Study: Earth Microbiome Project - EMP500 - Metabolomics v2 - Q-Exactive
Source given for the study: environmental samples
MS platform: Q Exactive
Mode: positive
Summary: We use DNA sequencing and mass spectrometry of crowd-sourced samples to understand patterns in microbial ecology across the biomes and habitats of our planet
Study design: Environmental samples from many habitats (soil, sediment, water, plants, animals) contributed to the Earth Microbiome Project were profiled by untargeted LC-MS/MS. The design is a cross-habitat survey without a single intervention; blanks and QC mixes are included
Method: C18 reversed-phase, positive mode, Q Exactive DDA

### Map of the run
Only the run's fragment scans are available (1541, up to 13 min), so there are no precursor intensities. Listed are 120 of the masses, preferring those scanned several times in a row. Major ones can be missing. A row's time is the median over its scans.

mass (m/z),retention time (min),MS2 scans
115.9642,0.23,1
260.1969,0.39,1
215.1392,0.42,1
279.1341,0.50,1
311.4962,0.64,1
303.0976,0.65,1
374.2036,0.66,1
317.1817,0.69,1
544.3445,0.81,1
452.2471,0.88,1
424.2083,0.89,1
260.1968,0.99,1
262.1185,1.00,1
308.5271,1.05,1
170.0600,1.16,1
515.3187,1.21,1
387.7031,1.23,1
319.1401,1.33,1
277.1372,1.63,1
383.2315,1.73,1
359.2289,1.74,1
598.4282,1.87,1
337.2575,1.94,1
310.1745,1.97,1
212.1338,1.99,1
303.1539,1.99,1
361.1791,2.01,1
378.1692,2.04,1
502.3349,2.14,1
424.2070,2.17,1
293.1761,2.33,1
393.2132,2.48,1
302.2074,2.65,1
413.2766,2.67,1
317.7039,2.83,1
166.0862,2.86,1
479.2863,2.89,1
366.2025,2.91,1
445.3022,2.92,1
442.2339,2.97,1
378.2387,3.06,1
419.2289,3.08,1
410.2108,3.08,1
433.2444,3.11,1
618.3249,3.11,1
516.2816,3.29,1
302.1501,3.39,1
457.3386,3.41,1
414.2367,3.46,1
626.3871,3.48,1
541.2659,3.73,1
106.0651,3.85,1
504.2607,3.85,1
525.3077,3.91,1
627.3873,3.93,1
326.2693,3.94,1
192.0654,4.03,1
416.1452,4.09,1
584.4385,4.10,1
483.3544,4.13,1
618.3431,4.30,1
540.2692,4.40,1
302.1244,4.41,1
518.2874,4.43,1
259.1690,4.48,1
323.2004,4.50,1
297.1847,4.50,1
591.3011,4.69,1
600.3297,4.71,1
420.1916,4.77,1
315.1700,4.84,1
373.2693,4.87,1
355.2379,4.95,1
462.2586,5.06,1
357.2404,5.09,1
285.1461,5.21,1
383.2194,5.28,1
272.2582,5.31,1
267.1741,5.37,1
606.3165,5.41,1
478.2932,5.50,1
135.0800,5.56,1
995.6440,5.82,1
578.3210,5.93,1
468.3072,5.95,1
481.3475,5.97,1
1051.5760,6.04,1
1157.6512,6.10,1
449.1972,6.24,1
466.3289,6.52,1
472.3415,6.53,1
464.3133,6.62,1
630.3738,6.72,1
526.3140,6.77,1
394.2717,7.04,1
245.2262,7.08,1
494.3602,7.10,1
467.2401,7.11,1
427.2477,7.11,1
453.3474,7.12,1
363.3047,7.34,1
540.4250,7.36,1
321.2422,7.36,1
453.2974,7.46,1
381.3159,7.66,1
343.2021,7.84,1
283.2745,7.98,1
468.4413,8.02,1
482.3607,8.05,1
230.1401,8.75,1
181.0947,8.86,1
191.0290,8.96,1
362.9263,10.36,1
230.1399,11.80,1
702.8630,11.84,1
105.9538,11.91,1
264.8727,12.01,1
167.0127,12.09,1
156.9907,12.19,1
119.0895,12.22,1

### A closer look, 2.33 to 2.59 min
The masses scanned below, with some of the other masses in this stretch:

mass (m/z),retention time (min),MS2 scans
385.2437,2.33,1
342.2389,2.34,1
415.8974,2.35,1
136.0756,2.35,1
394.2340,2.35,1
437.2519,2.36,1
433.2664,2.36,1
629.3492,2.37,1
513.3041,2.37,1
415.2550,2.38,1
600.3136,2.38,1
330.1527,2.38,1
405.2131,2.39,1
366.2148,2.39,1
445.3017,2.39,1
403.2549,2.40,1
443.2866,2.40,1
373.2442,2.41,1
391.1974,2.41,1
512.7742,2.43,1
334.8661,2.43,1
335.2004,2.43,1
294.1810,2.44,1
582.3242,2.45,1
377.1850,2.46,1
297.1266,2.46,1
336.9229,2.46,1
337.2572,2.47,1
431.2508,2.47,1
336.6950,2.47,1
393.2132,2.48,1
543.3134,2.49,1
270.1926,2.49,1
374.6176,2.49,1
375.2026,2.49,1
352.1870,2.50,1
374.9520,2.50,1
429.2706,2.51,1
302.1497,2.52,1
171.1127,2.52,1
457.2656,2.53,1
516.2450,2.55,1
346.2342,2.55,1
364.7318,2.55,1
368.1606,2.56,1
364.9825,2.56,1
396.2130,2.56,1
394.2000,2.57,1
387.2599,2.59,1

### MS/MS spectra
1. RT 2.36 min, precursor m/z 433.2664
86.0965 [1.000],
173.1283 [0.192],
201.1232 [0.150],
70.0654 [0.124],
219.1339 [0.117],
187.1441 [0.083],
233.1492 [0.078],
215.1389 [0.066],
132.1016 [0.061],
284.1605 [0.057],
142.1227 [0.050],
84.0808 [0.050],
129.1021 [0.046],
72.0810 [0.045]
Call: Likely formula C19H36N4O7 ([M+H]+, ion C19H37N4O7+). Estimated probability 0.94.
Peak formulas, by exact mass:
m/z 70.0654 C4H8N+
m/z 72.0810 C4H10N+
m/z 84.0808 C5H10N+
m/z 86.0965 C5H12N+
m/z 129.1021 C6H13N2O+
m/z 132.1016 C6H14NO2+
m/z 142.1227 C8H16NO+
m/z 173.1283 C8H17N2O2+
m/z 187.1441 C9H19N2O2+
m/z 201.1232 C9H17N2O3+
m/z 215.1389 C10H19N2O3+
m/z 219.1339 C9H19N2O4+
m/z 233.1492 C10H21N2O4+
m/z 284.1605 C13H22N3O4+ (loss of C6H15NO3)

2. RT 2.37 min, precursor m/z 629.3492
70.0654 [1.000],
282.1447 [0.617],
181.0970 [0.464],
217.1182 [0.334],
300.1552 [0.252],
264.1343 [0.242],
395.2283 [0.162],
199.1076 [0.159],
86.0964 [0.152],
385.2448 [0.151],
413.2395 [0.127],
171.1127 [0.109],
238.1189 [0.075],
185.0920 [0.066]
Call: Likely formula C28H48N6O10 ([M+H]+, ion C28H49N6O10+). Estimated probability 0.96. Class: Polypeptides.
Peak formulas, by exact mass:
m/z 70.0654 C4H8N+
m/z 86.0964 C5H12N+
m/z 171.1127 C8H15N2O2+
m/z 181.0970 C9H13N2O2+
m/z 185.0920 C8H13N2O3+
m/z 199.1076 C9H15N2O3+
m/z 217.1182 C9H17N2O4+
m/z 238.1189 C11H16N3O3+
m/z 264.1343 C13H18N3O3+
m/z 282.1447 C13H20N3O4+
m/z 300.1552 C13H22N3O5+
m/z 385.2448 C18H33N4O5+

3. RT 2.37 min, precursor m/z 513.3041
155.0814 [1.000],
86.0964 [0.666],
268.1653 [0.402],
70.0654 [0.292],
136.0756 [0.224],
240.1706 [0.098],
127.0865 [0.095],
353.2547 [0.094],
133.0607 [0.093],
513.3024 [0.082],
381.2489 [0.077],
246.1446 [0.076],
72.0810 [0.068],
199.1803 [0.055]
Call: Likely formula C23H40N6O7 ([M+H]+, ion C23H41N6O7+). Estimated probability 0.95.
Peak formulas, by exact mass:
m/z 70.0654 C4H8N+
m/z 72.0810 C4H10N+
m/z 86.0964 C5H12N+
m/z 127.0865 C6H11N2O+
m/z 133.0607 C4H9N2O3+
m/z 136.0756 C8H10NO+
m/z 155.0814 C7H11N2O2+
m/z 199.1803 C11H23N2O+
m/z 240.1706 C12H22N3O2+
m/z 246.1446 C10H20N3O4+
m/z 268.1653 C13H22N3O3+
m/z 353.2547 C18H33N4O3+ (loss of C5H8N2O4)
m/z 381.2489 C19H33N4O4+ (loss of C4H8N2O3)
m/z 513.3024 C23H41N6O7+ precursor

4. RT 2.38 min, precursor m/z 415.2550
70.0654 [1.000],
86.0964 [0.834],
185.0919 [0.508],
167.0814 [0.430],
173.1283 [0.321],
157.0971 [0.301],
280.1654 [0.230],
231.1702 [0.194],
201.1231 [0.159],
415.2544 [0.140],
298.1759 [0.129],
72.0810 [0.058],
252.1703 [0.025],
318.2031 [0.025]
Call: Likely formula C19H34N4O6 ([M+H]+, ion C19H35N4O6+). Estimated probability 1.00. Class: Polypeptides.
Structure candidates for C19H34N4O6 [M+H]+, most likely first:
CCC(C)C(NC(=O)C(CO)NC(=O)C1CCCN1)C(=O)NC(C(=O)O)C(C)C (in silico), p=0.17
CC(C)CC(NC(=O)C(CO)NC(=O)C1CCCN1)C(=O)NC(C(=O)O)C(C)C (in silico), p=0.03
none of these, p=0.80
Peak formulas, by exact mass:
m/z 70.0654 C4H8N+
m/z 72.0810 C4H10N+
m/z 86.0964 C5H12N+
m/z 157.0971 C7H13N2O2+
m/z 167.0814 C8H11N2O2+
m/z 173.1283 C8H17N2O2+
m/z 185.0919 C8H13N2O3+
m/z 201.1231 C9H17N2O3+
m/z 231.1702 C11H23N2O3+ (loss of C8H12N2O3)
m/z 280.1654 C14H22N3O3+ (loss of C5H13NO3)
m/z 298.1759 C14H24N3O4+ (loss of C5H11NO2)
m/z 415.2544 C19H35N4O6+ precursor

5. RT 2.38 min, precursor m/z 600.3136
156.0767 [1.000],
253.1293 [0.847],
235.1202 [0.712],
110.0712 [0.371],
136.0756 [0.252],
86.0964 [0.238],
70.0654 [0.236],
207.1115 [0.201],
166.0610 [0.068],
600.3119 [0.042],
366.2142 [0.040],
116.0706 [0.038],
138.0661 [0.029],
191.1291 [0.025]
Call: Likely formula C29H41N7O7 ([M+H]+, ion C29H42N7O7+). Estimated probability 0.96. Class: Polypeptides.
Peak formulas, by exact mass:
m/z 70.0654 C4H8N+
m/z 86.0964 C5H12N+
m/z 110.0712 C5H8N3+
m/z 136.0756 C8H10NO+
m/z 156.0767 C6H10N3O2+
m/z 166.0610 C7H8N3O2+
m/z 207.1115 C9H13N5O+•
m/z 235.1202 C13H17NO3+•
m/z 253.1293 C11H17N4O3+
m/z 366.2142 C17H28N5O4+
m/z 600.3119 C29H42N7O7+ precursor

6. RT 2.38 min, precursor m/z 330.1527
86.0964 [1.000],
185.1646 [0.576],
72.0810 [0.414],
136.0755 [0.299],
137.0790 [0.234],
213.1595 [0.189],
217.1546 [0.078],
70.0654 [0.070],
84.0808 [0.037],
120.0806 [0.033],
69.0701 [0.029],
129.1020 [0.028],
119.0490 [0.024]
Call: Fragments with one fitting formula: 136.0755 C8H10NO+, 86.0964 C5H12N+, 72.0810 C4H10N+, 70.0654 C4H8N+. Often a marker: 136.0755 (tyrosine immonium), 86.0964 (leucine or isoleucine immonium); isomers are possible.

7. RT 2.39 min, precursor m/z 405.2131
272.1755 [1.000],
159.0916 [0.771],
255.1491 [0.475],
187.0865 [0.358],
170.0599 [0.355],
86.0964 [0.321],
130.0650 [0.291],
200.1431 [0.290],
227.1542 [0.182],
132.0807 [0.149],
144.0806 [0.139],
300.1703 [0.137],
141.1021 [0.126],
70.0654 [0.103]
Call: [M+H]+ of C20H28N4O5; a weak lead is CCC(C)C(NC(=O)C(N)Cc1c[nH]c2ccccc12)C(=O)NC(CO)C(=O)O or something close to it. Estimated probability 0.52. Class: Polypeptides.
Structure candidates for C20H28N4O5 [M+H]+, most likely first:
CCC(C)C(NC(=O)C(N)Cc1c[nH]c2ccccc12)C(=O)NC(CO)C(=O)O, p=0.15
CC(C)CC(NC(=O)C(N)Cc1c[nH]c2ccccc12)C(=O)NC(CO)C(=O)O, p=0.05
none of these, p=0.80
Peak formulas, by exact mass:
m/z 70.0654 C4H8N+
m/z 86.0964 C5H12N+
m/z 130.0650 C9H8N+
m/z 132.0807 C9H10N+
m/z 141.1021 C7H13N2O+
m/z 144.0806 C10H10N+
m/z 159.0916 C10H11N2+
m/z 170.0599 C11H8NO+
m/z 187.0865 C11H11N2O+
m/z 200.1431 C14H18N+
m/z 227.1542 C15H19N2+ (loss of C5H10N2O5)
m/z 255.1491 C16H19N2O+ (loss of C4H10N2O4)
m/z 272.1755 C16H22N3O+ (loss of C4H7NO4)
m/z 300.1703 C17H22N3O2+ (loss of C3H7NO3)

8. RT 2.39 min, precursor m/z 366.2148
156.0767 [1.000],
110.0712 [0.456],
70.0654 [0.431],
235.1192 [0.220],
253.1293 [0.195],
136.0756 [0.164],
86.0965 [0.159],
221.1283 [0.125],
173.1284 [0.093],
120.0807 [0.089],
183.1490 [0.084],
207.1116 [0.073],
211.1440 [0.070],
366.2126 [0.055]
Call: [M+H]+ of C17H27N5O4; a weak lead is CC(C)CC(N)C(=O)N1CCCC1C(=O)NC(Cc1cnc[nH]1)C(=O)O or something close to it. Estimated probability 0.53.
Structure candidates for C17H27N5O4 [M+H]+, most likely first:
CC(C)CC(N)C(=O)N1CCCC1C(=O)NC(Cc1cnc[nH]1)C(=O)O, p=0.29
CCC(C)C(N)C(=O)N1CCCC1C(=O)NC(Cc1cnc[nH]1)C(=O)O, p=0.06
none of these, p=0.65
Peak formulas, by exact mass:
m/z 70.0654 C4H8N+
m/z 86.0965 C5H12N+
m/z 110.0712 C5H8N3+
m/z 120.0807 C8H10N+
m/z 136.0756 C8H10NO+
m/z 156.0767 C6H10N3O2+
m/z 173.1284 C8H17N2O2+ (loss of C9H11N3O2)
m/z 183.1490 C10H19N2O+ (loss of C7H9N3O3)
m/z 211.1440 C11H19N2O2+ (loss of C6H9N3O2)
m/z 221.1283 C12H17N2O2+ (loss of C5H11N3O2)
m/z 235.1192 C11H15N4O2+ (loss of C6H13NO2)
m/z 253.1293 C11H17N4O3+ (loss of C6H11NO)
m/z 366.2126 C17H28N5O4+ precursor

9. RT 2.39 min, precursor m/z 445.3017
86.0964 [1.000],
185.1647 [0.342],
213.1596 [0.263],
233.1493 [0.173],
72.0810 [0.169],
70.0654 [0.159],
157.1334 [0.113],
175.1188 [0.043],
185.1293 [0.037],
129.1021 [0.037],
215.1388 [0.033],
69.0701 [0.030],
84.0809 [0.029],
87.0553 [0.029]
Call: Likely formula C21H40N4O6 ([M+H]+, ion C21H41N4O6+). Estimated probability 0.97.
Peak formulas, by exact mass:
m/z 70.0654 C4H8N+
m/z 72.0810 C4H10N+
m/z 86.0964 C5H12N+
m/z 157.1334 C8H17N2O+
m/z 175.1188 C6H15N4O2+
m/z 185.1647 C10H21N2O+
m/z 213.1596 C11H21N2O2+
m/z 233.1493 C10H21N2O4+

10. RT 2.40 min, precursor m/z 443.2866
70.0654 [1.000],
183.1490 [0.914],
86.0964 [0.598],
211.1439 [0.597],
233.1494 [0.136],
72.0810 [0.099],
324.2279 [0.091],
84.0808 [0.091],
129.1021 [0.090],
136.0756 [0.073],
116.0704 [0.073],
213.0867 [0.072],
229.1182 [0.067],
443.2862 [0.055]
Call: Likely formula C21H38N4O6 ([M+H]+, ion C21H39N4O6+). Estimated probability 0.96. Class: Polypeptides.
Structure candidates for C21H38N4O6 [M+H]+, most likely first:
CCC(C)C(N)C(=O)N1CCCC1C(=O)NC(C(=O)NC(C(=O)O)C(C)O)C(C)CC (in silico), p=0.06
CCC(C)C(N)C(=O)N1CCCC1C(=O)NC(CC(C)C)C(=O)NC(C(=O)O)C(C)O (in silico), p=0.04
none of these, p=0.90
Peak formulas, by exact mass:
m/z 70.0654 C4H8N+
m/z 72.0810 C4H10N+
m/z 84.0808 C5H10N+
m/z 86.0964 C5H12N+
m/z 116.0704 C5H10NO2+
m/z 129.1021 C6H13N2O+
m/z 136.0756 C8H10NO+
m/z 183.1490 C10H19N2O+
m/z 211.1439 C11H19N2O2+
m/z 213.0867 C9H13N2O4+
m/z 229.1182 C10H17N2O4+
m/z 233.1494 C10H21N2O4+
m/z 324.2279 C17H30N3O3+ (loss of C4H9NO3)
m/z 443.2862 C21H39N4O6+ precursor

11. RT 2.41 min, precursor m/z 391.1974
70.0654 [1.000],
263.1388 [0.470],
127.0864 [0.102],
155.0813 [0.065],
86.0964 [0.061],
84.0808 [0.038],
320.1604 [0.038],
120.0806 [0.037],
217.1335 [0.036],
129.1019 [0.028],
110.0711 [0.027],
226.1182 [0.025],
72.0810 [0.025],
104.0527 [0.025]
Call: Likely formula C19H26N4O5 ([M+H]+, ion C19H27N4O5+). Estimated probability 0.99. Class: Polypeptides.
Structure candidates for C19H26N4O5 [M+H]+, most likely first:
CC(N)C(=O)NCC(=O)N1CCCC1C(=O)NC(Cc1ccccc1)C(=O)O (in silico), p=0.20
none of these, p=0.80
Peak formulas, by exact mass:
m/z 70.0654 C4H8N+
m/z 86.0964 C5H12N+
m/z 127.0864 C6H11N2O+
m/z 155.0813 C7H11N2O2+
m/z 263.1388 C14H19N2O3+ (loss of C5H8N2O2)

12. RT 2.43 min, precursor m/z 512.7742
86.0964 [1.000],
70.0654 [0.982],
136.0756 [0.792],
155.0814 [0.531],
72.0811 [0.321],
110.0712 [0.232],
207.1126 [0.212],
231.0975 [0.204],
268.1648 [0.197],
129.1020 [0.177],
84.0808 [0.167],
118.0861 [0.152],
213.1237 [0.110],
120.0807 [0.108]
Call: Fragments with one fitting formula: 155.0814 C7H11N2O2+, 136.0756 C8H10NO+, 129.1020 C6H13N2O+, 120.0807 C8H10N+, 118.0861 C5H12NO2+, 110.0712 C5H8N3+, 86.0964 C5H12N+, 84.0808 C5H10N+, 72.0811 C4H10N+, 70.0654 C4H8N+. Often a marker: 136.0756 (tyrosine immonium), 110.0712 (histidine immonium), 86.0964 (leucine or isoleucine immonium); isomers are possible.

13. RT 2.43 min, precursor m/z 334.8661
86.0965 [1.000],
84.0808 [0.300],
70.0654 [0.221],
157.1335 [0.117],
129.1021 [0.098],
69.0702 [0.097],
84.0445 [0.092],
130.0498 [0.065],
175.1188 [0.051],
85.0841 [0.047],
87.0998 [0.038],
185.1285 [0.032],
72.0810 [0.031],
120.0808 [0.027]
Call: Fragments with one fitting formula: 130.0498 C5H8NO3+, 129.1021 C6H13N2O+, 86.0965 C5H12N+, 84.0808 C5H10N+, 84.0445 C4H6NO+, 70.0654 C4H8N+, 69.0702 C5H9+. Often a marker: 86.0965 (leucine or isoleucine immonium), 84.0808 (lysine or pipecolate immonium), 70.0654 (proline immonium); isomers are possible.

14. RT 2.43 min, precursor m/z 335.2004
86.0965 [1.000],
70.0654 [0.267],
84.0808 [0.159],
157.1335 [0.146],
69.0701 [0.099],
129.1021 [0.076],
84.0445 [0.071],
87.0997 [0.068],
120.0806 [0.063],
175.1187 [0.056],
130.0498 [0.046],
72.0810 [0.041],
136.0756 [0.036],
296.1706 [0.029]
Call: Fragments with one fitting formula: 157.1335 C8H17N2O+, 129.1021 C6H13N2O+, 120.0806 C8H10N+, 86.0965 C5H12N+, 84.0808 C5H10N+, 84.0445 C4H6NO+, 70.0654 C4H8N+, 69.0701 C5H9+. Often a marker: 86.0965 (leucine or isoleucine immonium), 84.0808 (lysine or pipecolate immonium), 70.0654 (proline immonium); isomers are possible.

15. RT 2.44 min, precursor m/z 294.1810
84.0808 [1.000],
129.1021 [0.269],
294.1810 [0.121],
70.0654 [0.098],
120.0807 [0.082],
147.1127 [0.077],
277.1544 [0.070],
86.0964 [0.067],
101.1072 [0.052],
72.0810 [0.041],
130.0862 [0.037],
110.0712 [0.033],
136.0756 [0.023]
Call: [M+H]+ of C15H23N3O3; a weak lead is Lysylphenylalanine, NCCCCC(N)C(=O)NC(Cc1ccccc1)C(=O)O or something close to it. Estimated probability 0.53. Class: Carboxylic acids and derivatives.
Structure candidates for C15H23N3O3 [M+H]+, most likely first:
Lysylphenylalanine, NCCCCC(N)C(=O)NC(Cc1ccccc1)C(=O)O, p=0.35
phenylalanyllysine, NCCCCC(NC(=O)C(N)Cc1ccccc1)C(=O)O, p=0.06
none of these, p=0.59
Peak formulas, by exact mass:
m/z 70.0654 C4H8N+
m/z 72.0810 C4H10N+
m/z 84.0808 C5H10N+
m/z 86.0964 C5H12N+
m/z 101.1072 C5H13N2+ (loss of C10H11NO3)
m/z 120.0807 C8H10N+ (loss of C7H14N2O3)
m/z 129.1021 C6H13N2O+ (loss of C9H11NO2)
m/z 147.1127 C6H15N2O2+ (loss of C9H9NO)
m/z 277.1544 C15H21N2O3+ (loss of NH3)
m/z 294.1810 C15H24N3O3+ precursor

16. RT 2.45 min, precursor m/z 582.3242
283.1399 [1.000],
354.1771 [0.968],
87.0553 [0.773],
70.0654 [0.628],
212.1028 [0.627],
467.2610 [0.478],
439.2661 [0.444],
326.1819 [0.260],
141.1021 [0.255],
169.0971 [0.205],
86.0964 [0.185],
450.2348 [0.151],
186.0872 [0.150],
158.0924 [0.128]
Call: Likely formula C26H43N7O8 ([M+H]+, ion C26H44N7O8+). Estimated probability 0.99. Class: Polypeptides.
Structure candidates for C26H43N7O8 [M+H]+, most likely first:
CCC(C)C(NC(=O)C(C)NC(=O)C(CC(N)=O)NC(=O)C1CCCN1C(=O)C(C)N)C(=O)N1CCCC1C(=O)O (in silico), p=0.13
none of these, p=0.87
Peak formulas, by exact mass:
m/z 70.0654 C4H8N+
m/z 86.0964 C5H12N+
m/z 87.0553 C3H7N2O+
m/z 141.1021 C7H13N2O+
m/z 158.0924 C6H12N3O2+
m/z 169.0971 C8H13N2O2+
m/z 186.0872 C7H12N3O3+
m/z 212.1028 C9H14N3O3+
m/z 283.1399 C12H19N4O4+
m/z 354.1771 C15H24N5O5+
m/z 439.2661 C20H35N6O5+ (loss of C6H9NO3)
m/z 450.2348 C21H32N5O6+ (loss of C5H12N2O2)
m/z 467.2610 C21H35N6O6+ (loss of C5H9NO2)

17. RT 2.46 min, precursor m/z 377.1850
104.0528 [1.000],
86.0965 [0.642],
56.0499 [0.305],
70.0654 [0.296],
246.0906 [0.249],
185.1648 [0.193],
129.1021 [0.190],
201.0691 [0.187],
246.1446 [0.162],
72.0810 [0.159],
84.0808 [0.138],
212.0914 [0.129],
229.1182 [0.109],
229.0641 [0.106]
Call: Likely formula C15H28N4O5S ([M+H]+, ion C15H29N4O5S+). Estimated probability 0.92.
Structure candidates for C15H28N4O5S [M+H]+, most likely first:
Met-Asn-Ile, CCC(C)C(NC(=O)C(CC(N)=O)NC(=O)C(N)CCSC)C(=O)O, p=0.35
none of these, p=0.65
Peak formulas, by exact mass:
m/z 56.0499 C3H6N+
m/z 70.0654 C4H8N+
m/z 72.0810 C4H10N+
m/z 84.0808 C5H10N+
m/z 86.0965 C5H12N+
m/z 104.0528 C4H10NS+
m/z 129.1021 C6H13N2O+
m/z 185.1648 C10H21N2O+ (loss of C5H8N2O4S)
m/z 201.0691 C8H13N2O2S+ (loss of C7H16N2O3)
m/z 212.0914 C10H14NO4+ (loss of C5H15N3OS)
m/z 229.0641 C9H13N2O3S+ (loss of C6H16N2O2)
m/z 229.1182 C10H17N2O4+ (loss of C5H12N2OS)
m/z 246.0906 C9H16N3O3S+ (loss of C6H13NO2)
m/z 246.1446 C10H20N3O4+ (loss of C5H9NOS)

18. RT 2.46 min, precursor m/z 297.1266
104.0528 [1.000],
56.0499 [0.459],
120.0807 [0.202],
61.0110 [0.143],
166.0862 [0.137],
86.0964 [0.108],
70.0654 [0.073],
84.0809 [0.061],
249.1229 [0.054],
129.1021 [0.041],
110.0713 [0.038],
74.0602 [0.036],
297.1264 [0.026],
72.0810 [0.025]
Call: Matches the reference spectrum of H-Met-Phe-OH. Formula C14H20N2O3S, ion [M+H]+, structure CSCCC(N)C(=O)NC(Cc1ccccc1)C(=O)O. Compound class: Organic acids and derivatives / Carboxylic acids and derivatives.
Peak formulas, by exact mass:
m/z 56.0499 C3H6N+
m/z 61.0110 C2H5S+
m/z 70.0654 C4H8N+
m/z 72.0810 C4H10N+
m/z 74.0602 C3H8NO+
m/z 84.0809 C5H10N+
m/z 86.0964 C5H12N+
m/z 104.0528 C4H10NS+ (piece *C(N)CCSC)
m/z 120.0807 C8H10N+ phenylalanine immonium
m/z 166.0862 C9H12NO2+ (piece *NC(Cc1ccccc1)C(=O)O)
m/z 249.1229 C13H17N2O3+ (loss of CH4S)
m/z 297.1264 C14H21N2O3S+ precursor

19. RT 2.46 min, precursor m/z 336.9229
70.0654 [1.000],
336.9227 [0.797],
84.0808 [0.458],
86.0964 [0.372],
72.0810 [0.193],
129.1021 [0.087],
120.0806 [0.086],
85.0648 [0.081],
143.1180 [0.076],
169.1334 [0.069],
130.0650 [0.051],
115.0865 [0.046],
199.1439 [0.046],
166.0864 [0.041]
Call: Fragments with one fitting formula: 130.0650 C9H8N+, 129.1021 C6H13N2O+, 120.0806 C8H10N+, 86.0964 C5H12N+, 85.0648 C5H9O+, 84.0808 C5H10N+, 72.0810 C4H10N+, 70.0654 C4H8N+. Often a marker: 86.0964 (leucine or isoleucine immonium), 84.0808 (lysine or pipecolate immonium), 70.0654 (proline immonium); isomers are possible.

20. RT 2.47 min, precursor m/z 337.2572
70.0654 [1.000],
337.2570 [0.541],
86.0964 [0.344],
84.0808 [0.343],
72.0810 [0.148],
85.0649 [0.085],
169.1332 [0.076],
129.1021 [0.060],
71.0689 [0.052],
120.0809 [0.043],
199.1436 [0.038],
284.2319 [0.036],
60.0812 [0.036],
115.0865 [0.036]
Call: Fragments with one fitting formula: 169.1332 C9H17N2O+, 129.1021 C6H13N2O+, 86.0964 C5H12N+, 85.0649 C5H9O+, 84.0808 C5H10N+, 72.0810 C4H10N+, 70.0654 C4H8N+. Often a marker: 86.0964 (leucine or isoleucine immonium), 84.0808 (lysine or pipecolate immonium), 70.0654 (proline immonium); isomers are possible.

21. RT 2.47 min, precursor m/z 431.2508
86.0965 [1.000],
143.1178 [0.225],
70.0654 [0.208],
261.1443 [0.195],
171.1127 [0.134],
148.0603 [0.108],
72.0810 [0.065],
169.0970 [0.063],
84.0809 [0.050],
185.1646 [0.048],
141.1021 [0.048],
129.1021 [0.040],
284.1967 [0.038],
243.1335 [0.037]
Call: Likely formula C19H34N4O7 ([M+H]+, ion C19H35N4O7+). Estimated probability 0.95. Class: Polypeptides.
Peak formulas, by exact mass:
m/z 70.0654 C4H8N+
m/z 72.0810 C4H10N+
m/z 84.0809 C5H10N+
m/z 86.0965 C5H12N+
m/z 129.1021 C6H13N2O+
m/z 141.1021 C7H13N2O+
m/z 143.1178 C7H15N2O+
m/z 148.0603 C5H10NO4+
m/z 169.0970 C8H13N2O2+
m/z 171.1127 C8H15N2O2+
m/z 185.1646 C10H21N2O+
m/z 261.1443 C11H21N2O5+ (loss of C8H14N2O2)

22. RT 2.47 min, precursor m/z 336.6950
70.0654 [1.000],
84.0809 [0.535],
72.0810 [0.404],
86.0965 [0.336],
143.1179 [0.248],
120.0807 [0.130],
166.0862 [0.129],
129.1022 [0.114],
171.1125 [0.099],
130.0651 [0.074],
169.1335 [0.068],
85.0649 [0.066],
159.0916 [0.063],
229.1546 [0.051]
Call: Fragments with one fitting formula: 130.0651 C9H8N+, 129.1022 C6H13N2O+, 120.0807 C8H10N+, 86.0965 C5H12N+, 85.0649 C5H9O+, 84.0809 C5H10N+, 72.0810 C4H10N+, 70.0654 C4H8N+. Often a marker: 86.0965 (leucine or isoleucine immonium), 84.0809 (lysine or pipecolate immonium), 70.0654 (proline immonium); isomers are possible.

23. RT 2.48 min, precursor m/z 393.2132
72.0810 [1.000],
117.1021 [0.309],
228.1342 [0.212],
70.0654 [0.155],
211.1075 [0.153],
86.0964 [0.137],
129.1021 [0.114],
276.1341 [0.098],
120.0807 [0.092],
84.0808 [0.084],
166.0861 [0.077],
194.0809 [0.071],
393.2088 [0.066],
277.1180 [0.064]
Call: Likely Val-Gln-Phe, CC(C)C(N)C(=O)NC(CCC(N)=O)C(=O)NC(Cc1ccccc1)C(=O)O or a close isomer (C19H28N4O5, [M+H]+). Estimated probability 0.74. Class: Polypeptides.
Peak formulas, by exact mass:
m/z 70.0654 C4H8N+
m/z 72.0810 C4H10N+
m/z 84.0808 C5H10N+
m/z 86.0964 C5H12N+
m/z 117.1021 C5H13N2O+
m/z 120.0807 C8H10N+
m/z 129.1021 C6H13N2O+
m/z 166.0861 C9H12NO2+
m/z 194.0809 C10H12NO3+ (loss of C9H17N3O2)
m/z 211.1075 C10H15N2O3+ (loss of C9H14N2O2)
m/z 228.1342 C10H18N3O3+ (loss of C9H11NO2)
m/z 276.1341 C14H18N3O3+ (loss of C5H11NO2)
m/z 277.1180 C14H17N2O4+ (loss of C5H12N2O)
m/z 393.2088 C19H29N4O5+ precursor

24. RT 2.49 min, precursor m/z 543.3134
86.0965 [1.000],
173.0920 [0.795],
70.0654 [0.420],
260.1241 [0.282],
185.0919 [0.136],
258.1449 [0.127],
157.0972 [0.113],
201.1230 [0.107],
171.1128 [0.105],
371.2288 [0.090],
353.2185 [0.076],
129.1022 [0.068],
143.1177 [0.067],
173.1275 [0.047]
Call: Likely formula C24H42N6O8 ([M+H]+, ion C24H43N6O8+). Estimated probability 0.78.
Structure candidates for C24H42N6O8 [M+H]+, most likely first:
CCC(C)C(N)C(=O)NCC(=O)NC(CC(C)C)C(=O)NC(CO)C(=O)N1CCCC1C(=O)NCC(=O)O, p=0.39
none of these, p=0.61
Peak formulas, by exact mass:
m/z 70.0654 C4H8N+
m/z 86.0965 C5H12N+
m/z 129.1022 C6H13N2O+
m/z 143.1177 C7H15N2O+
m/z 157.0972 C7H13N2O2+
m/z 171.1128 C8H15N2O2+
m/z 173.0920 C7H13N2O3+
m/z 185.0919 C8H13N2O3+
m/z 201.1230 C9H17N2O3+
m/z 258.1449 C11H20N3O4+
m/z 260.1241 C10H18N3O5+
m/z 353.2185 C17H29N4O4+ (loss of C7H14N2O4)
m/z 371.2288 C17H31N4O5+ (loss of C7H12N2O3)

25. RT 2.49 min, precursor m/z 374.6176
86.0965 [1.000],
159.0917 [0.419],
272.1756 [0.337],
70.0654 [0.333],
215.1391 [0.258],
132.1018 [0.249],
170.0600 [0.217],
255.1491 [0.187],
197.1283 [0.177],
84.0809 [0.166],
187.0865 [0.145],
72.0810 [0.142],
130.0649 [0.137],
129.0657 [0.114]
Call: Fragments with one fitting formula: 159.0917 C10H11N2+, 132.1018 C6H14NO2+, 130.0649 C9H8N+, 129.0657 C5H9N2O2+, 86.0965 C5H12N+, 84.0809 C5H10N+, 72.0810 C4H10N+, 70.0654 C4H8N+. Often a marker: 159.0917 (tryptophan immonium), 86.0965 (leucine or isoleucine immonium), 84.0809 (lysine or pipecolate immonium); isomers are possible.

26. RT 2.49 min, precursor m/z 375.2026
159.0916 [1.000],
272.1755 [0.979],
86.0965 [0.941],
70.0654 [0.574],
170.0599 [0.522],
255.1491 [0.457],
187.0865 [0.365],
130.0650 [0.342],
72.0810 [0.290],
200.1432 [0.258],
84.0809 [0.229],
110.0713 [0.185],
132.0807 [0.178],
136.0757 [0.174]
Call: [M+H]+ of C19H26N4O4; a weak lead is CCC(C)C(N)C(=O)NC(Cc1c[nH]c2ccccc12)C(=O)NCC(=O)O or something close to it. Estimated probability 0.52. Class: Polypeptides.
Peak formulas, by exact mass:
m/z 70.0654 C4H8N+
m/z 72.0810 C4H10N+
m/z 84.0809 C5H10N+
m/z 86.0965 C5H12N+
m/z 110.0713 C5H8N3+
m/z 130.0650 C9H8N+
m/z 132.0807 C9H10N+
m/z 136.0757 C8H10NO+
m/z 159.0916 C10H11N2+
m/z 170.0599 C11H8NO+
m/z 187.0865 C11H11N2O+ (loss of C8H16N2O3)
m/z 200.1432 C14H18N+ (loss of C5H9N3O4)
m/z 255.1491 C16H19N2O+ (loss of C3H8N2O3)
m/z 272.1755 C16H22N3O+ (loss of C3H5NO3)

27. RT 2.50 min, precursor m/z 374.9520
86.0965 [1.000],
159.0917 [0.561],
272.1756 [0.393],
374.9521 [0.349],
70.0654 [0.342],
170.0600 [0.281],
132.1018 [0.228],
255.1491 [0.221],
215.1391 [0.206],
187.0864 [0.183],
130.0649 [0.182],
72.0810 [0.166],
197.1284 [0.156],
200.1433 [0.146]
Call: Fragments with one fitting formula: 159.0917 C10H11N2+, 132.1018 C6H14NO2+, 130.0649 C9H8N+, 86.0965 C5H12N+, 72.0810 C4H10N+, 70.0654 C4H8N+. Often a marker: 159.0917 (tryptophan immonium), 130.0649 (indole methylene), 86.0965 (leucine or isoleucine immonium); isomers are possible.

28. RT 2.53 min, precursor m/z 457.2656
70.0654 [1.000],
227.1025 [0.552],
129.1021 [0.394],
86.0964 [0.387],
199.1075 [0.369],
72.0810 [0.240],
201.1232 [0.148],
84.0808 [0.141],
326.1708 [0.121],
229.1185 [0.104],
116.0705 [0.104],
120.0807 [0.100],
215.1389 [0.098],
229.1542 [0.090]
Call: Likely formula C21H36N4O7 ([M+H]+, ion C21H37N4O7+). Estimated probability 0.98.
Peak formulas, by exact mass:
m/z 70.0654 C4H8N+
m/z 72.0810 C4H10N+
m/z 84.0808 C5H10N+
m/z 86.0964 C5H12N+
m/z 116.0705 C5H10NO2+
m/z 120.0807 C8H10N+
m/z 129.1021 C6H13N2O+
m/z 199.1075 C9H15N2O3+
m/z 201.1232 C9H17N2O3+
m/z 215.1389 C10H19N2O3+
m/z 227.1025 C10H15N2O4+
m/z 229.1185 C10H17N2O4+
m/z 229.1542 C11H21N2O3+
m/z 326.1708 C15H24N3O5+ (loss of C6H13NO2)

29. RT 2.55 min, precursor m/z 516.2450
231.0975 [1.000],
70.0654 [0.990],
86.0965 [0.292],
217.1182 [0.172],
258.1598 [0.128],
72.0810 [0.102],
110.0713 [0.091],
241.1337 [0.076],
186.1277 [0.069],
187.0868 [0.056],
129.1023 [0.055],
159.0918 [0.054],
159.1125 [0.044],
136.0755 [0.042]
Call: The ion is C25H34N5O7+. Estimated probability 1.00. Class: Carboxylic acids and derivatives.
Peak formulas, by exact mass:
m/z 70.0654 C4H8N+
m/z 72.0810 C4H10N+
m/z 86.0965 C5H12N+
m/z 110.0713 C5H8N3+
m/z 129.1023 C6H13N2O+
m/z 136.0755 C8H10NO+
m/z 159.0918 C10H11N2+
m/z 159.1125 C7H15N2O2+
m/z 186.1277 C13H16N+
m/z 187.0868 C11H11N2O+
m/z 217.1182 C9H17N2O4+
m/z 231.0975 C9H15N2O5+
m/z 241.1337 C15H17N2O+
m/z 258.1598 C15H20N3O+

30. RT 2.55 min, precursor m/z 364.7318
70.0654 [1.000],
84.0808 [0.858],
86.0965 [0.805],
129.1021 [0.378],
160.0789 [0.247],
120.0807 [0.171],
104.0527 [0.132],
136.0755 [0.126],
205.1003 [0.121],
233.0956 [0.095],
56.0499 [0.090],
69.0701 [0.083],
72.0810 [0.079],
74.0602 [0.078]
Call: Fragments with one fitting formula: 136.0755 C8H10NO+, 129.1021 C6H13N2O+, 120.0807 C8H10N+, 86.0965 C5H12N+, 84.0808 C5H10N+, 74.0602 C3H8NO+, 72.0810 C4H10N+, 70.0654 C4H8N+, 69.0701 C5H9+, 56.0499 C3H6N+. Often a marker: 120.0807 (phenylalanine immonium), 86.0965 (leucine or isoleucine immonium), 84.0808 (lysine or pipecolate immonium); isomers are possible.

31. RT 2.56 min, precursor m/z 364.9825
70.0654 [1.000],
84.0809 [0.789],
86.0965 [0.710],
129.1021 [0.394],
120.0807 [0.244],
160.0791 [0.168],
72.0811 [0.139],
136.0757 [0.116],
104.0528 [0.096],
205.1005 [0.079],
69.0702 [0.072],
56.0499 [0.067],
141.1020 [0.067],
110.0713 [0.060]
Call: Fragments with one fitting formula: 141.1020 C7H13N2O+, 136.0757 C8H10NO+, 129.1021 C6H13N2O+, 120.0807 C8H10N+, 110.0713 C5H8N3+, 86.0965 C5H12N+, 84.0809 C5H10N+, 72.0811 C4H10N+, 70.0654 C4H8N+, 69.0702 C5H9+, 56.0499 C3H6N+. Often a marker: 120.0807 (phenylalanine immonium), 86.0965 (leucine or isoleucine immonium), 84.0809 (lysine or pipecolate immonium); isomers are possible.

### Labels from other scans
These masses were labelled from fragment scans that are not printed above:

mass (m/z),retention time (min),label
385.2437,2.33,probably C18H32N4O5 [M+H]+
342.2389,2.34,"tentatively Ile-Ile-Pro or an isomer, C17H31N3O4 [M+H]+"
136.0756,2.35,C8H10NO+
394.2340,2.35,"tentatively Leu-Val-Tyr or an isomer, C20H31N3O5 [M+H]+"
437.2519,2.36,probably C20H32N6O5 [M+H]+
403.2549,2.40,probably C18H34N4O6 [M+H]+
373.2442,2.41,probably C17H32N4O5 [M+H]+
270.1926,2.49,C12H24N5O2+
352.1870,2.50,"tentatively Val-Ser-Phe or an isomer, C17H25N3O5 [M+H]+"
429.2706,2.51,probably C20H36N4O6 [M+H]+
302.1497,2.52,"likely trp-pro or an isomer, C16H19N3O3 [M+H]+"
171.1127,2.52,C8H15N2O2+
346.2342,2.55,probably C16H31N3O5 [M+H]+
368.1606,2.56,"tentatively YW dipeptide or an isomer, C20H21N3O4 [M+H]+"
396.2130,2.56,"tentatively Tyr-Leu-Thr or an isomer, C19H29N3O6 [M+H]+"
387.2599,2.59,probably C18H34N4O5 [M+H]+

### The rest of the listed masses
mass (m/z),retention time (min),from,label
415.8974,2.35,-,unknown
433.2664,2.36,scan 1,probably C19H36N4O7 [M+H]+
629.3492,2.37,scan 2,probably C28H48N6O10 [M+H]+
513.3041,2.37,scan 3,probably C23H40N6O7 [M+H]+
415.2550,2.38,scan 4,probably C19H34N4O6 [M+H]+
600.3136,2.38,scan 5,probably C29H41N7O7 [M+H]+
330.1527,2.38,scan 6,unknown
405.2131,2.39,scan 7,"tentatively CCC(C)C(NC(=O)C(N)Cc1c[nH]c2ccccc12)C(=O)NC(CO)C(=O)O or an isomer, C20H28N4O5 [M+H]+"
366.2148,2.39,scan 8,"tentatively CC(C)CC(N)C(=O)N1CCCC1C(=O)NC(Cc1cnc[nH]1)C(=O)O or an isomer, C17H27N5O4 [M+H]+"
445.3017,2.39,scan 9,probably C21H40N4O6 [M+H]+
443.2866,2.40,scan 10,probably C21H38N4O6 [M+H]+
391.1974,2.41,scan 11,probably C19H26N4O5 [M+H]+
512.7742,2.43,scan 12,unknown
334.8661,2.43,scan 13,unknown
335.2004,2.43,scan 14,unknown
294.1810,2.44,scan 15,"tentatively Lysylphenylalanine or an isomer, C15H23N3O3 [M+H]+"
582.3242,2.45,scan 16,probably C26H43N7O8 [M+H]+
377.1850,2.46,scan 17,probably C15H28N4O5S [M+H]+
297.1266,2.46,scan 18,"putatively H-Met-Phe-OH, C14H20N2O3S [M+H]+"
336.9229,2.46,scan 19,unknown
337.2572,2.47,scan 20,unknown
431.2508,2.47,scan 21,probably C19H34N4O7 [M+H]+
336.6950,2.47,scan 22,unknown
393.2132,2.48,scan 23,"likely Val-Gln-Phe or an isomer, C19H28N4O5 [M+H]+"
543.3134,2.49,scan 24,probably C24H42N6O8 [M+H]+
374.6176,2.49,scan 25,unknown
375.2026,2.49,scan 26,"tentatively CCC(C)C(N)C(=O)NC(Cc1c[nH]c2ccccc12)C(=O)NCC(=O)O or an isomer, C19H26N4O4 [M+H]+"
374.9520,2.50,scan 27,unknown
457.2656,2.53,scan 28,probably C21H36N4O7 [M+H]+
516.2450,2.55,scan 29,C25H34N5O7+
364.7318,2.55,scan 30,unknown
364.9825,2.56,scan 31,unknown
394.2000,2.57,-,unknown